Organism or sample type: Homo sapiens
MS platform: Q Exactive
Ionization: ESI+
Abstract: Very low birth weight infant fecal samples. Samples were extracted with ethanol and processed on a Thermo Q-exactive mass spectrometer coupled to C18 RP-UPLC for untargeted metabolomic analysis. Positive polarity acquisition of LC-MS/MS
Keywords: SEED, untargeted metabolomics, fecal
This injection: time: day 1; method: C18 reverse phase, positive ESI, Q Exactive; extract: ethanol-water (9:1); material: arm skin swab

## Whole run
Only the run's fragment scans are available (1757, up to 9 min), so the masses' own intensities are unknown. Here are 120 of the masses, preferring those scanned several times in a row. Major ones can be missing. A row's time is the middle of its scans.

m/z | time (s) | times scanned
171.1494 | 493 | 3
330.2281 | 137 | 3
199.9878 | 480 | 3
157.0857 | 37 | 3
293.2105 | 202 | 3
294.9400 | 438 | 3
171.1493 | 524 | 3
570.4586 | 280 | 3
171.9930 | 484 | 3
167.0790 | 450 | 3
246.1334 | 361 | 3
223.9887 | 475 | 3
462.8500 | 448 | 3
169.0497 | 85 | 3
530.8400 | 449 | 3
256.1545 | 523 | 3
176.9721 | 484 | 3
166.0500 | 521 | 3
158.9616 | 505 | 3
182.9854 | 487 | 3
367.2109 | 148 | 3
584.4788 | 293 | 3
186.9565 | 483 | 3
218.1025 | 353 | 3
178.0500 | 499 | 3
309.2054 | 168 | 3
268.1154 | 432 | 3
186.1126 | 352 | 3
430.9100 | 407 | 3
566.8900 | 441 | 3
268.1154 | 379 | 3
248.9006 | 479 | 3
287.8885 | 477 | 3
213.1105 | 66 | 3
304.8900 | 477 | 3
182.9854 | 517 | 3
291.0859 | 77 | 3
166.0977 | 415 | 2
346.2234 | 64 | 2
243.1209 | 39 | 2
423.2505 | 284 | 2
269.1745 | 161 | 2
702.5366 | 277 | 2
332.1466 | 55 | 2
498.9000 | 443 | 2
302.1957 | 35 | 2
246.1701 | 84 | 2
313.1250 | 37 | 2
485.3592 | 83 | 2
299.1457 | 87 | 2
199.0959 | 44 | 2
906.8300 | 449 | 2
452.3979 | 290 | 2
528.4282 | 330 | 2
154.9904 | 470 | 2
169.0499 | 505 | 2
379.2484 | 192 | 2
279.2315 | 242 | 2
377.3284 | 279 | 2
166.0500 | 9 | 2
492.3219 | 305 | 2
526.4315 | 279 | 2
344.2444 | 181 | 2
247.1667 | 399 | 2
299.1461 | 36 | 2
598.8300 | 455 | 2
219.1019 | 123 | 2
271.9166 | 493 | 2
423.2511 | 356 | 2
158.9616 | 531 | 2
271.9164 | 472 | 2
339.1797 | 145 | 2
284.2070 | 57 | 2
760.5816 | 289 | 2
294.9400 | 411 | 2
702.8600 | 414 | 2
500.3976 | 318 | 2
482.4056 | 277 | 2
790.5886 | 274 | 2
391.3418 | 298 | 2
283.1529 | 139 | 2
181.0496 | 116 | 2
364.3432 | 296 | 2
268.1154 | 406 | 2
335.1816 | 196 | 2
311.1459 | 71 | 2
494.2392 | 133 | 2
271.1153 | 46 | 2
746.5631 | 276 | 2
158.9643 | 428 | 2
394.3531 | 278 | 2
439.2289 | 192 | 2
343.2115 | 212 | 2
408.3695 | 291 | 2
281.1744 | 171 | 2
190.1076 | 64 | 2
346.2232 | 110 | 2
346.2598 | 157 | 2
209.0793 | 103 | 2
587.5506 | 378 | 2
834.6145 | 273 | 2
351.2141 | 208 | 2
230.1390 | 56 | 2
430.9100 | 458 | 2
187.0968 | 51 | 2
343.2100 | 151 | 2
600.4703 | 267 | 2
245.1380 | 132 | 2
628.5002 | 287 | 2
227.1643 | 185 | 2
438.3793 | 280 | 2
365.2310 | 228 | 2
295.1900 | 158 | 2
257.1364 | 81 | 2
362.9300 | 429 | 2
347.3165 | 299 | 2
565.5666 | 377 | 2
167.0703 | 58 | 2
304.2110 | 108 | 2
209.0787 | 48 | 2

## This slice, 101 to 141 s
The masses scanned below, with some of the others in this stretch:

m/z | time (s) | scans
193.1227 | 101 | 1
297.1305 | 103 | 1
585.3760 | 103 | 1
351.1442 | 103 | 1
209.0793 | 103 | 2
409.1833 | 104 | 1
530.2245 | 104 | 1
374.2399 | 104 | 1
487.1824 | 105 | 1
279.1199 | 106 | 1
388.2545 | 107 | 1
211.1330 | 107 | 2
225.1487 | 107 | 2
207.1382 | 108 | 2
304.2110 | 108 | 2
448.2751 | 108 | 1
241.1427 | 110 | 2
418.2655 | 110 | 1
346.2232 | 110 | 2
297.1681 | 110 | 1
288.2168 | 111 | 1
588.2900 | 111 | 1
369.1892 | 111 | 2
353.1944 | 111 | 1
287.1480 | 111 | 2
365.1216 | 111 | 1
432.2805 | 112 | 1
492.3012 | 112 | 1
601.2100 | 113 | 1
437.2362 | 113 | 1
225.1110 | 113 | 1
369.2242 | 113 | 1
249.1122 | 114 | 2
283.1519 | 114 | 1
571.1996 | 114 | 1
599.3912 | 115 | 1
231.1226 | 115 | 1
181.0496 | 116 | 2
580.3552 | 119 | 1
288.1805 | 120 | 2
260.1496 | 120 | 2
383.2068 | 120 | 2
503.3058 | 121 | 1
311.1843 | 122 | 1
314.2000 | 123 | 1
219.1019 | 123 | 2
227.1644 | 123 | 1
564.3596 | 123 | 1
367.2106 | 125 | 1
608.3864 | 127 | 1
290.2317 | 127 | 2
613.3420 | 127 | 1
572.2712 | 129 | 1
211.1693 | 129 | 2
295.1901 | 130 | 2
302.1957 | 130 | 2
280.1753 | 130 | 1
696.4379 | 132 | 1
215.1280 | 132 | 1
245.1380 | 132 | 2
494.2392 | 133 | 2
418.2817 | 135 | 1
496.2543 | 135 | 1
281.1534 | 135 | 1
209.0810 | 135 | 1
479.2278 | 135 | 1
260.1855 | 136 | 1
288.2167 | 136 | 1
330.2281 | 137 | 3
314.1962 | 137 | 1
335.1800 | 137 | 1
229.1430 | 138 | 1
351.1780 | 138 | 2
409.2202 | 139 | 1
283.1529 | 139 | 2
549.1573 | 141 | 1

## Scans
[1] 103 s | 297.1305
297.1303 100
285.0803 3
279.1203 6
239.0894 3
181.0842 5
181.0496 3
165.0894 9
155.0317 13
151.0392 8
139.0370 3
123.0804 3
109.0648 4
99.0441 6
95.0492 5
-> C13H22NaO6+; most likely C13H22O6 as [M+Na]+. No structure assigned. Confidence 0.86.
Annotated peaks:
- 95.0492 = C6H7O+
- 99.0441 = C5H7O2+
- 109.0648 = C7H9O+
- 139.0370 = C5H8NaO3+
- 151.0392 = C8H7O3+
- 155.0317 = C5H8NaO4+
- 165.0894 = C8H14NaO2+
- 181.0842 = C8H14NaO3+
- 239.0894 = C10H16NaO5+
- 279.1203 = C13H20NaO5+
- 297.1303 = C13H22NaO6+ precursor

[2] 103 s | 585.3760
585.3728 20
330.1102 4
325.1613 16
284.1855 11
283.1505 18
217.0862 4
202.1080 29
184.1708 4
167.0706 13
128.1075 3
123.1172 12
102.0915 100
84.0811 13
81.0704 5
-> C30H53N2O9+; most likely C30H52N2O9 as [M+H]+. No structure assigned. A better scan would help confirm this. Confidence 0.71.
Candidates for C30H52N2O9 [M+H]+, with the chance of each:
- CC1(C)CC(O)CC(C)(C)N1CCOC(=O)CCC(=O)OC1CC(C)(C)N(CCOC(=O)CCC(=O)O)C(C)(C)C1 (in silico): 0.10
- other: 0.90
Annotated peaks:
- 81.0704 = C6H9+
- 84.0811 = C5H10N+
- 102.0915 = C5H12NO+
- 123.1172 = C9H15+
- 167.0706 = C9H11O3+
- 202.1080 = C9H16NO4+
- 284.1855 = C15H26NO4+
- 325.1613 = C12H25N2O8+
- 585.3728 = C30H53N2O9+ precursor

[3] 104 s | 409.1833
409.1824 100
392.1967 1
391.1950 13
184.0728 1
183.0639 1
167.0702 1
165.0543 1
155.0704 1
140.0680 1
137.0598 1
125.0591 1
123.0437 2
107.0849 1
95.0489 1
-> Best ion formula, uncertain: C16H34KO9+. Another ion of the same compound would help confirm this.

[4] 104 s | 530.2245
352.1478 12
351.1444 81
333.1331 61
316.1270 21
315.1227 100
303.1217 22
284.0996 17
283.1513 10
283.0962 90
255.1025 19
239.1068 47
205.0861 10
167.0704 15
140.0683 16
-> Best ion formula, uncertain: C24H36NO12+. Confidence 0.59.
Annotated peaks:
- 167.0704 = C9H11O3+
- 205.0861 = C12H13O3+
- 239.1068 = C16H15O2+
- 255.1025 = C16H15O3+
- 283.0962 = C17H15O4+
- 303.1217 = C17H19O5+
- 333.1331 = C18H21O6+
- 351.1444 = C18H23O7+

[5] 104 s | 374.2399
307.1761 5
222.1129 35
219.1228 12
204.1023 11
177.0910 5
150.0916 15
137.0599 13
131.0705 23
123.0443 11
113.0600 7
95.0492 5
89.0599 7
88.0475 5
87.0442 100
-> Small ions: 89.0599 C4H9O2+, 87.0442 C4H7O2+.

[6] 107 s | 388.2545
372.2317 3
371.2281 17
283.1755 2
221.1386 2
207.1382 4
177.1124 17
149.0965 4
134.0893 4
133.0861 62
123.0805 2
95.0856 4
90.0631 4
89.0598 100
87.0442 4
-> Likely Octaethylene glycol, OCCOCCOCCOCCOCCOCCOCCOCCO (C16H34O9, [M+NH4]+). Confidence 0.89. Likely class: Organooxygen compounds.
Candidates for C16H34O9 [M+NH4]+, with the chance of each:
- Octaethylene glycol, OCCOCCOCCOCCOCCOCCOCCOCCO: 0.89
- other: 0.11
Annotated peaks:
- 87.0442 = C4H7O2+
- 89.0598 = C4H9O2+
- 95.0856 = C7H11+
- 133.0861 = C6H13O3+
- 177.1124 = C8H17O4+
- 207.1382 = C13H19O2+
- 371.2281 = C16H35O9+

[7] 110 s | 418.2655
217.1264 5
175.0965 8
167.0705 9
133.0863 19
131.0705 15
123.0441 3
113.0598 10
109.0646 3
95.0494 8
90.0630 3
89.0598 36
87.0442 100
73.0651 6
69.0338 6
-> C17H40NO10+; most likely C17H36O10 as [M+NH4]+. No structure assigned. A better scan would help confirm this. Confidence 0.72.
Candidates for C17H36O10 [M+NH4]+, with the chance of each:
- COC(O)COCCOCCOCCOCCOCCOCCOCCO: 0.12
- other: 0.88
Annotated peaks:
- 69.0338 = C4H5O+
- 73.0651 = C4H9O+
- 87.0442 = C4H7O2+
- 89.0598 = C4H9O2+
- 95.0494 = C6H7O+
- 113.0598 = C6H9O2+
- 131.0705 = C6H11O3+
- 133.0863 = C6H13O3+
- 167.0705 = C9H11O3+
- 175.0965 = C8H15O4+

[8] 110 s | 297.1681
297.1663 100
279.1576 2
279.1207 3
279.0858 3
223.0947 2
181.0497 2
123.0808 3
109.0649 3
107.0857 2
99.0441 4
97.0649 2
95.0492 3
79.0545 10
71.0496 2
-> Best ion formula, uncertain: C14H26NaO5+. Confidence 0.59.
Annotated peaks:
- 71.0496 = C4H7O+
- 79.0545 = C6H7+
- 95.0492 = C6H7O+
- 97.0649 = C6H9O+
- 99.0441 = C5H7O2+
- 107.0857 = C8H11+
- 109.0649 = C7H9O+
- 223.0947 = C10H16NaO4+
- 279.1576 = C14H24NaO4+
- 297.1663 = C14H26NaO5+ precursor

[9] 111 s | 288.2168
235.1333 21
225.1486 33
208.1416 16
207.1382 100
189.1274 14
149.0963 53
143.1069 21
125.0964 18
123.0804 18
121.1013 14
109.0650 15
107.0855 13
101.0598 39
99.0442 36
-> C15H30NO4+; most likely C15H26O4 as [M+NH4]+. No structure assigned. Confidence 0.80.
Annotated peaks:
- 99.0442 = C5H7O2+
- 101.0598 = C5H9O2+
- 107.0855 = C8H11+
- 109.0650 = C7H9O+
- 121.1013 = C9H13+
- 125.0964 = C8H13O+
- 143.1069 = C8H15O2+
- 149.0963 = C10H13O+
- 189.1274 = C13H17O+
- 207.1382 = C13H19O2+
- 225.1486 = C13H21O3+

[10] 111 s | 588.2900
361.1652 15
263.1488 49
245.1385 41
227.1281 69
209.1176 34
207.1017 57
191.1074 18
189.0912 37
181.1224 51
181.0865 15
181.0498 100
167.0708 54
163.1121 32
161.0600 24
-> Best ion formula, uncertain: C24H46NO15+. A better scan would help confirm this. Confidence 0.84.
Annotated peaks:
- 161.0600 = C10H9O2+
- 163.1121 = C11H15O+
- 167.0708 = C9H11O3+
- 181.0498 = C9H9O4+
- 181.0865 = C10H13O3+
- 181.1224 = C11H17O2+
- 189.0912 = C12H13O2+
- 191.1074 = C12H15O2+
- 207.1017 = C12H15O3+
- 209.1176 = C12H17O3+
- 227.1281 = C12H19O4+
- 245.1385 = C12H21O5+
- 263.1488 = C12H23O6+

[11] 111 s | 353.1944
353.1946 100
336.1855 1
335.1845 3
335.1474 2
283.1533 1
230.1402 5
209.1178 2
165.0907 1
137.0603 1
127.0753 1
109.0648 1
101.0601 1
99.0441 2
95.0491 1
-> Best ion formula, uncertain: C17H30NaO6+. A better scan would help confirm this. Confidence 0.75.
Annotated peaks:
- 95.0491 = C6H7O+
- 99.0441 = C5H7O2+
- 101.0601 = C5H9O2+
- 109.0648 = C7H9O+
- 127.0753 = C7H11O2+
- 137.0603 = C8H9O2+
- 165.0907 = C10H13O2+
- 209.1178 = C12H17O3+
- 335.1845 = C17H28NaO5+
- 353.1946 = C17H30NaO6+ precursor

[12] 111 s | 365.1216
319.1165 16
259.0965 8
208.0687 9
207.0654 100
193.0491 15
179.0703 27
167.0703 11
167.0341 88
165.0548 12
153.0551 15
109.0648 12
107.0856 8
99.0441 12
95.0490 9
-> Best ion formula, uncertain: C18H21O8+. Confidence 0.63.
Annotated peaks:
- 95.0490 = C6H7O+
- 99.0441 = C5H7O2+
- 107.0856 = C8H11+
- 109.0648 = C7H9O+
- 153.0551 = C8H9O3+
- 165.0548 = C9H9O3+
- 167.0341 = C8H7O4+
- 167.0703 = C9H11O3+
- 179.0703 = C10H11O3+
- 193.0491 = C10H9O4+
- 207.0654 = C11H11O4+
- 259.0965 = C15H15O4+
- 319.1165 = C17H19O6+

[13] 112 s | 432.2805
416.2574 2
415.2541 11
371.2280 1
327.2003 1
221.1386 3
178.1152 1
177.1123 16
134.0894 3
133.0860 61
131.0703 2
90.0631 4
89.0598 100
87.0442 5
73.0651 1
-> Likely Nonaethylene glycol, OCCOCCOCCOCCOCCOCCOCCOCCOCCO (C18H38O10, [M+NH4]+). Confidence 0.88. Likely class: Organooxygen compounds.
Candidates for C18H38O10 [M+NH4]+, with the chance of each:
- Nonaethylene glycol, OCCOCCOCCOCCOCCOCCOCCOCCOCCO: 0.88
- other: 0.12
Annotated peaks:
- 87.0442 = C4H7O2+
- 89.0598 = C4H9O2+
- 133.0860 = C6H13O3+
- 177.1123 = C8H17O4+
- 415.2541 = C18H39O10+

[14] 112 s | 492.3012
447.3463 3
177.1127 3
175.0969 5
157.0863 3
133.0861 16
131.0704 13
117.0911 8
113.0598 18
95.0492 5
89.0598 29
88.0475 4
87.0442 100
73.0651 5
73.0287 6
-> Tentatively OCCOCCOCCOCCOCCOOCCOCCOCCOCCOCCO or a related isomer (C20H42O12, [M+NH4]+). Confidence 0.52. Likely class: Organooxygen compounds.
Candidates for C20H42O12 [M+NH4]+, with the chance of each:
- OCCOCCOCCOCCOCCOOCCOCCOCCOCCOCCO: 0.20
- other: 0.80
Annotated peaks:
- 73.0287 = C3H5O2+
- 73.0651 = C4H9O+
- 87.0442 = C4H7O2+
- 89.0598 = C4H9O2+
- 95.0492 = C6H7O+
- 113.0598 = C6H9O2+
- 117.0911 = C6H13O2+
- 131.0704 = C6H11O3+
- 133.0861 = C6H13O3+
- 175.0969 = C8H15O4+

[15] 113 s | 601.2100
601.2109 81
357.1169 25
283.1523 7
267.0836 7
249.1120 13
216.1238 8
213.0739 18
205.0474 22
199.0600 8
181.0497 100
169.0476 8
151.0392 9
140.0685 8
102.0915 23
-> Best ion formula, uncertain: C26H42NaO10S2+. Another ion of the same compound would help confirm this. Confidence 0.77.
Annotated peaks:
- 151.0392 = C8H7O3+
- 169.0476 = C6H10NaO4+
- 181.0497 = C9H9O4+
- 205.0474 = C9H10NaO4+
- 249.1120 = C14H17O4+
- 601.2109 = C26H42NaO10S2+ precursor

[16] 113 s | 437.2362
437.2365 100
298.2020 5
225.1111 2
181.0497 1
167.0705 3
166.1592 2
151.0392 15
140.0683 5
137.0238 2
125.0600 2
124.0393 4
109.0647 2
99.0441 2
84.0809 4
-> Appears at about the same time as scan 13, and the two masses fit one molecule, C18H38O10, as [M+NH4]+ there and [M+Na]+ here. From this scan alone: Best ion formula, uncertain: C21H33N4O6+. A better scan would help confirm this. Confidence 0.68.
Annotated peaks:
- 84.0809 = C5H10N+
- 99.0441 = C5H7O2+
- 109.0647 = C7H9O+
- 124.0393 = C6H6NO2+
- 125.0600 = C7H9O2+
- 137.0238 = C7H5O3+
- 140.0683 = C5H8N4O+•
- 151.0392 = C8H7O3+
- 166.1592 = C11H20N+
- 167.0705 = C9H11O3+
- 181.0497 = C9H9O4+
- 298.2020 = C16H28NO4+
- 437.2365 = C21H33N4O6+ precursor

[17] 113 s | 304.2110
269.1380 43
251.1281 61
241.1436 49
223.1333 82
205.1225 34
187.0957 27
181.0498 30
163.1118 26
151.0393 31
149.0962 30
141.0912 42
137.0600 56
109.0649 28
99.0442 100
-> Best ion formula, uncertain: C15H30NO5+. Another ion of the same compound would help confirm this. Confidence 0.52.
Annotated peaks:
- 99.0442 = C5H7O2+
- 109.0649 = C7H9O+
- 137.0600 = C8H9O2+
- 141.0912 = C8H13O2+
- 149.0962 = C10H13O+
- 151.0393 = C8H7O3+
- 163.1118 = C11H15O+
- 187.0957 = C9H15O4+
- 205.1225 = C13H17O2+
- 223.1333 = C13H19O3+
- 241.1436 = C13H21O4+

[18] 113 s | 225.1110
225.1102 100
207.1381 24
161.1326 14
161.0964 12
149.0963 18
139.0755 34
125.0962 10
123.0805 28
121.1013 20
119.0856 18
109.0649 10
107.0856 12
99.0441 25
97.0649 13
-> Candidate ion formulas, none certain: C12H17O4+ 0.81. The first would be C12H16O4 as [M+H]+. If C12H17O4+: peaks explained: 161.0964 C11H13O+, 149.0963 C10H13O+, 139.0755 C8H11O2+, 125.0962 C8H13O+, 121.1013 C9H13+, 119.0856 C9H11+, 109.0649 C7H9O+, 107.0856 C8H11+, 99.0441 C5H7O2+, 97.0649 C6H9O+.

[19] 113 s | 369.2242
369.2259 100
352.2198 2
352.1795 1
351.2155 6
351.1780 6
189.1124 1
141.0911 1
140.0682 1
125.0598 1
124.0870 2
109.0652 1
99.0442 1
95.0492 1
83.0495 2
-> Best ion formula, uncertain: C20H33O6+. A better scan would help confirm this. Confidence 0.72.
Annotated peaks:
- 83.0495 = C5H7O+
- 95.0492 = C6H7O+
- 99.0442 = C5H7O2+
- 109.0652 = C7H9O+
- 125.0598 = C7H9O2+
- 141.0911 = C8H13O2+
- 189.1124 = C9H17O4+
- 351.2155 = C20H31O5+
- 369.2259 = C20H33O6+ precursor

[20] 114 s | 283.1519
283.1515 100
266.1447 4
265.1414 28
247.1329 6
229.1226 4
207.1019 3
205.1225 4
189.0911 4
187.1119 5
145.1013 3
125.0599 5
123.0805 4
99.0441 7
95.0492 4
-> Neutral losses: H2O to 265.1414. Small ions: 145.1013 C11H13+. Candidate ion formulas, none certain: C13H24NaO5+ 0.15.

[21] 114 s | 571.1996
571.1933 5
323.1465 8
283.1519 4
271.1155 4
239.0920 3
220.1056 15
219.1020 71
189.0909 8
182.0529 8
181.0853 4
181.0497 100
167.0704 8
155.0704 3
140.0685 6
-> C26H35O14+; most likely C26H34O14 as [M+H]+. No structure assigned. Confidence 0.86.
Annotated peaks:
- 167.0704 = C9H11O3+
- 181.0497 = C9H9O4+
- 181.0853 = C10H13O3+
- 189.0909 = C12H13O2+
- 219.1020 = C13H15O3+

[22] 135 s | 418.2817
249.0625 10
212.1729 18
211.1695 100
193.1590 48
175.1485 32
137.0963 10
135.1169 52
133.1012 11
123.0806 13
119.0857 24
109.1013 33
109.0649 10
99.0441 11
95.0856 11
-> C21H40NO7+; most likely C21H36O7 as [M+NH4]+. No structure assigned. Confidence 0.86.
Annotated peaks:
- 95.0856 = C7H11+
- 99.0441 = C5H7O2+
- 109.0649 = C7H9O+
- 109.1013 = C8H13+
- 119.0857 = C9H11+
- 133.1012 = C10H13+
- 135.1169 = C10H15+
- 137.0963 = C9H13O+
- 175.1485 = C13H19+
- 193.1590 = C13H21O+
- 211.1695 = C13H23O2+

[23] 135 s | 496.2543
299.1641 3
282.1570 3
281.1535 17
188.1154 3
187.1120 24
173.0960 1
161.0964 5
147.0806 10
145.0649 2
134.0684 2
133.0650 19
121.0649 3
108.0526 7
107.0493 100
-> Tentatively OCC1OC(OC(CCc2ccc(O)cc2)CC(O)CCc2ccc(O)cc2)C(O)C(O)C1O or a related isomer (C25H34O9, [M+NH4]+). Confidence 0.52.
Annotated peaks:
- 107.0493 = C7H7O+
- 133.0650 = C9H9O+
- 147.0806 = C10H11O+
- 161.0964 = C11H13O+
- 187.1120 = C13H15O+

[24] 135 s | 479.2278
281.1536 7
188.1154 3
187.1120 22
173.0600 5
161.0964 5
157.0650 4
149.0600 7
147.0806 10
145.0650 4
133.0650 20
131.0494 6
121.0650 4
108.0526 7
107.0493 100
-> Comes out with scan 23, and together they fit one molecule, C25H34O9, as [M+NH4]+ there and [M+H]+ here. Tentatively OCC1OC(OC(CCc2ccc(O)cc2)CC(O)CCc2ccc(O)cc2)C(O)C(O)C1O or a related isomer (C25H34O9, [M+H]+). Confidence 0.60.
Annotated peaks:
- 107.0493 = C7H7O+
- 131.0494 = C9H7O+
- 133.0650 = C9H9O+
- 145.0650 = C10H9O+
- 147.0806 = C10H11O+
- 149.0600 = C9H9O2+
- 157.0650 = C11H9O+
- 161.0964 = C11H13O+
- 173.0600 = C11H9O2+
- 187.1120 = C13H15O+
- 281.1536 = C19H21O2+

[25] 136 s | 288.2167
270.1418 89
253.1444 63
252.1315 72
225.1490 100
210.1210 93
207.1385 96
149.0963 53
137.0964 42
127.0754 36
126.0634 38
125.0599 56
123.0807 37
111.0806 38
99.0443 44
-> Best ion formula, uncertain: C15H30NO4+. A better scan would help confirm this. Confidence 0.75.
Annotated peaks:
- 99.0443 = C5H7O2+
- 111.0806 = C7H11O+
- 125.0599 = C7H9O2+
- 127.0754 = C7H11O2+
- 137.0964 = C9H13O+
- 149.0963 = C10H13O+
- 207.1385 = C13H19O2+
- 225.1490 = C13H21O3+

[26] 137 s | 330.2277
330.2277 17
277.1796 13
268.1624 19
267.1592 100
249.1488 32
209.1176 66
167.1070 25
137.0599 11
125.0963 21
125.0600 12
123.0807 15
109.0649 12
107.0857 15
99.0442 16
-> C17H32NO5+; most likely C17H28O5 as [M+NH4]+. No structure assigned. Confidence 0.83.
Candidates for C17H28O5 [M+NH4]+, with the chance of each:
- Arteether, CCOC1OC2OC3(C)CCC4C(C)CCC(C1C)C24OO3: 0.22
- other: 0.78
Annotated peaks:
- 99.0442 = C5H7O2+
- 107.0857 = C8H11+
- 109.0649 = C7H9O+
- 125.0600 = C7H9O2+
- 125.0963 = C8H13O+
- 137.0599 = C8H9O2+
- 167.1070 = C10H15O2+
- 249.1488 = C15H21O3+
- 267.1592 = C15H23O4+
- 277.1796 = C17H25O3+
- 330.2277 = C17H32NO5+ precursor

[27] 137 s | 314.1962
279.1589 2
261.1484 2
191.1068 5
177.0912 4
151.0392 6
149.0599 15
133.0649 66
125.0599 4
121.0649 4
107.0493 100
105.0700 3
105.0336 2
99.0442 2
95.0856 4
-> C16H28NO5+; most likely C16H24O5 as [M+NH4]+. No structure assigned. Confidence 0.77.
Annotated peaks:
- 95.0856 = C7H11+
- 107.0493 = C7H7O+
- 133.0649 = C9H9O+
- 149.0599 = C9H9O2+
- 151.0392 = C8H7O3+

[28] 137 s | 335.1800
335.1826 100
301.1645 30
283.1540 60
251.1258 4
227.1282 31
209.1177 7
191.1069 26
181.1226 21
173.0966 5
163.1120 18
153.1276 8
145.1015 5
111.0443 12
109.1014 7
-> Small ions: 145.1015 C11H13+, 109.1014 C8H13+.

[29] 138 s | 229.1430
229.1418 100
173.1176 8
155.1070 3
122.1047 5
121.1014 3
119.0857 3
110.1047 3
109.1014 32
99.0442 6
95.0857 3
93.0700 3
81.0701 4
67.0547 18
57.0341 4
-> Candidate ion formulas, none certain: C12H21O4+ 0.51. The first would be C12H20O4 as [M+H]+. If C12H21O4+: peaks explained: 173.1176 C9H17O3+, 155.1070 C9H15O2+, 121.1014 C9H13+, 119.0857 C9H11+, 109.1014 C8H13+, 99.0442 C5H7O2+, 95.0857 C7H11+, 93.0700 C7H9+, 81.0701 C6H9+, 67.0547 C5H7+, 57.0341 C3H5O+.

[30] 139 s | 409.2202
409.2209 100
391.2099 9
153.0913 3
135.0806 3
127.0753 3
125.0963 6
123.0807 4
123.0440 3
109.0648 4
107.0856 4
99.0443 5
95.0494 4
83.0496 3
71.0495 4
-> C20H34NaO7+; most likely C20H34O7 as [M+Na]+. No structure assigned. Confidence 0.85.
Annotated peaks:
- 71.0495 = C4H7O+
- 83.0496 = C5H7O+
- 95.0494 = C6H7O+
- 99.0443 = C5H7O2+
- 107.0856 = C8H11+
- 109.0648 = C7H9O+
- 123.0440 = C7H7O2+
- 125.0963 = C8H13O+
- 127.0753 = C7H11O2+
- 135.0806 = C9H11O+
- 153.0913 = C9H13O2+
- 391.2099 = C20H32NaO6+
- 409.2209 = C20H34NaO7+ precursor

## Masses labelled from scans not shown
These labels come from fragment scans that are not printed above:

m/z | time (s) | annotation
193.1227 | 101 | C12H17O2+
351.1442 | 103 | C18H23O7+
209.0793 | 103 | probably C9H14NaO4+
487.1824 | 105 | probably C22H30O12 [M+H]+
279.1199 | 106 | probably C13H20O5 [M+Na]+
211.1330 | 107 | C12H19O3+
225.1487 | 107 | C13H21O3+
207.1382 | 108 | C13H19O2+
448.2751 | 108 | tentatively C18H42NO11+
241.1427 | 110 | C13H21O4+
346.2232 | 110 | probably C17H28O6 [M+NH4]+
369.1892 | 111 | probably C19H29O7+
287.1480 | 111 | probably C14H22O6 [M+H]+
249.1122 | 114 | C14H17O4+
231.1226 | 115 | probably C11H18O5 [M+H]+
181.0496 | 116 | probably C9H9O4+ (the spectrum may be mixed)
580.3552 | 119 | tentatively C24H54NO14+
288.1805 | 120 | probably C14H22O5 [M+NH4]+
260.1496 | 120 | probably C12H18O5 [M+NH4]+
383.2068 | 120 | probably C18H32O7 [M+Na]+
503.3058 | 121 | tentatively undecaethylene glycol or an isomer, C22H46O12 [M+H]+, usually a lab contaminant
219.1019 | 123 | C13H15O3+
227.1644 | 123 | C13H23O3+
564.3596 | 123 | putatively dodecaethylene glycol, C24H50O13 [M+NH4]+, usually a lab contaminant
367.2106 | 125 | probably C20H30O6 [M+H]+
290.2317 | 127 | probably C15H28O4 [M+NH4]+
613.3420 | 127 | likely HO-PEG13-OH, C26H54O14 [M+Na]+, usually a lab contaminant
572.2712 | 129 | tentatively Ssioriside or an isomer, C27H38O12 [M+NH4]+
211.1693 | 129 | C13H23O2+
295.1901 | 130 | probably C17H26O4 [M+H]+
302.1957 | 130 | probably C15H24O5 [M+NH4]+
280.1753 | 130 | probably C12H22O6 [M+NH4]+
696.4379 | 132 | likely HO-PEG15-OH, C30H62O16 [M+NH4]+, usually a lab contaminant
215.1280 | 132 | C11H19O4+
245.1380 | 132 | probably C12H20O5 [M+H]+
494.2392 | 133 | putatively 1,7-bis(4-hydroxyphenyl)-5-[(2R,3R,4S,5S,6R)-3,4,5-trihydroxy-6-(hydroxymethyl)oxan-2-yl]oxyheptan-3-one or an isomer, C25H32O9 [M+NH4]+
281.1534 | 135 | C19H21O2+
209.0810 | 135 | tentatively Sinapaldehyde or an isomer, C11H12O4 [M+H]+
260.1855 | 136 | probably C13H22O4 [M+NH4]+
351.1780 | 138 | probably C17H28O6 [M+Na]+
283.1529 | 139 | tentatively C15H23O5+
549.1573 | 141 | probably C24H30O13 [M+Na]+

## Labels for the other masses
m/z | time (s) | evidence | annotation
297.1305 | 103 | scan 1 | probably C13H22O6 [M+Na]+
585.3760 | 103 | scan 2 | probably C30H52N2O9 [M+H]+
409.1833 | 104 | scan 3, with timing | probably [M+K]+ of the molecule that gives 388.2545 (likely Octaethylene glycol), usually a lab contaminant
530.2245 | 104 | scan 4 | tentatively C24H36NO12+
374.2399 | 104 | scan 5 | not assigned
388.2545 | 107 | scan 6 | likely Octaethylene glycol, C16H34O9 [M+NH4]+, usually a lab contaminant
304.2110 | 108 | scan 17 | tentatively C15H30NO5+
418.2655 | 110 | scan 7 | probably C17H36O10 [M+NH4]+
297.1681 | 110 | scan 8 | tentatively C14H26NaO5+
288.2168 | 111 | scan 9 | probably C15H26O4 [M+NH4]+
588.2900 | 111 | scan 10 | tentatively C24H46NO15+
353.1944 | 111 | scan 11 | tentatively C17H30NaO6+
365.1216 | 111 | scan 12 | tentatively C18H21O8+
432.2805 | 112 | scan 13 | likely Nonaethylene glycol, C18H38O10 [M+NH4]+, usually a lab contaminant
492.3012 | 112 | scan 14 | tentatively OCCOCCOCCOCCOCCOOCCOCCOCCOCCOCCO or an isomer, C20H42O12 [M+NH4]+, usually a lab contaminant
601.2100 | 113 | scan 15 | tentatively C26H42NaO10S2+
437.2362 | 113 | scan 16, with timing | tentatively C21H33N4O6+, though it may just be [M+Na]+ of the molecule that gives 432.2805 (likely Nonaethylene glycol), usually a lab contaminant
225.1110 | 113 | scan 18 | not assigned
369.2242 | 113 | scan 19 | tentatively C20H33O6+
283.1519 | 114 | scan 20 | not assigned
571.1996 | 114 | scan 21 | probably C26H34O14 [M+H]+
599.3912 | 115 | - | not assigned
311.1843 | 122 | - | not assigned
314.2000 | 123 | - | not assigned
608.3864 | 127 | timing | probably [M+NH4]+ of the molecule that gives 613.3420 (likely HO-PEG13-OH), usually a lab contaminant
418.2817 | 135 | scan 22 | probably C21H36O7 [M+NH4]+
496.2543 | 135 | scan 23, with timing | probably [M+NH4]+ of the molecule that gives 479.2278 (C25H34O9)
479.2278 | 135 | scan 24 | tentatively OCC1OC(OC(CCc2ccc(O)cc2)CC(O)CCc2ccc(O)cc2)C(O)C(O)C1O or an isomer, C25H34O9 [M+H]+
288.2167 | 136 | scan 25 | tentatively C15H30NO4+
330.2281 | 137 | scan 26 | probably C17H28O5 [M+NH4]+
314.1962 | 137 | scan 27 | probably C16H24O5 [M+NH4]+
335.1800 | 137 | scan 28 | not assigned
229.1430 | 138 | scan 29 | not assigned
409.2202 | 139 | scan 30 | probably C20H34O7 [M+Na]+

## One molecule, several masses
- At 107 s, 2 masses probably come from one molecule, likely Octaethylene glycol (C16H34O9), usually a lab contaminant: 388.2545 [M+NH4]+ and 409.1833 [M+K]+.
- At 127 s, 2 masses probably come from one molecule, likely HO-PEG13-OH (C26H54O14), usually a lab contaminant: 613.3420 [M+Na]+ and 608.3864 [M+NH4]+.
- At 135 s, 2 masses probably come from one molecule, tentatively OCC1OC(OC(CCc2ccc(O)cc2)CC(O)CCc2ccc(O)cc2)C(O)C(O)C1O or an isomer (C25H34O9): 479.2278 [M+H]+ and 496.2543 [M+NH4]+.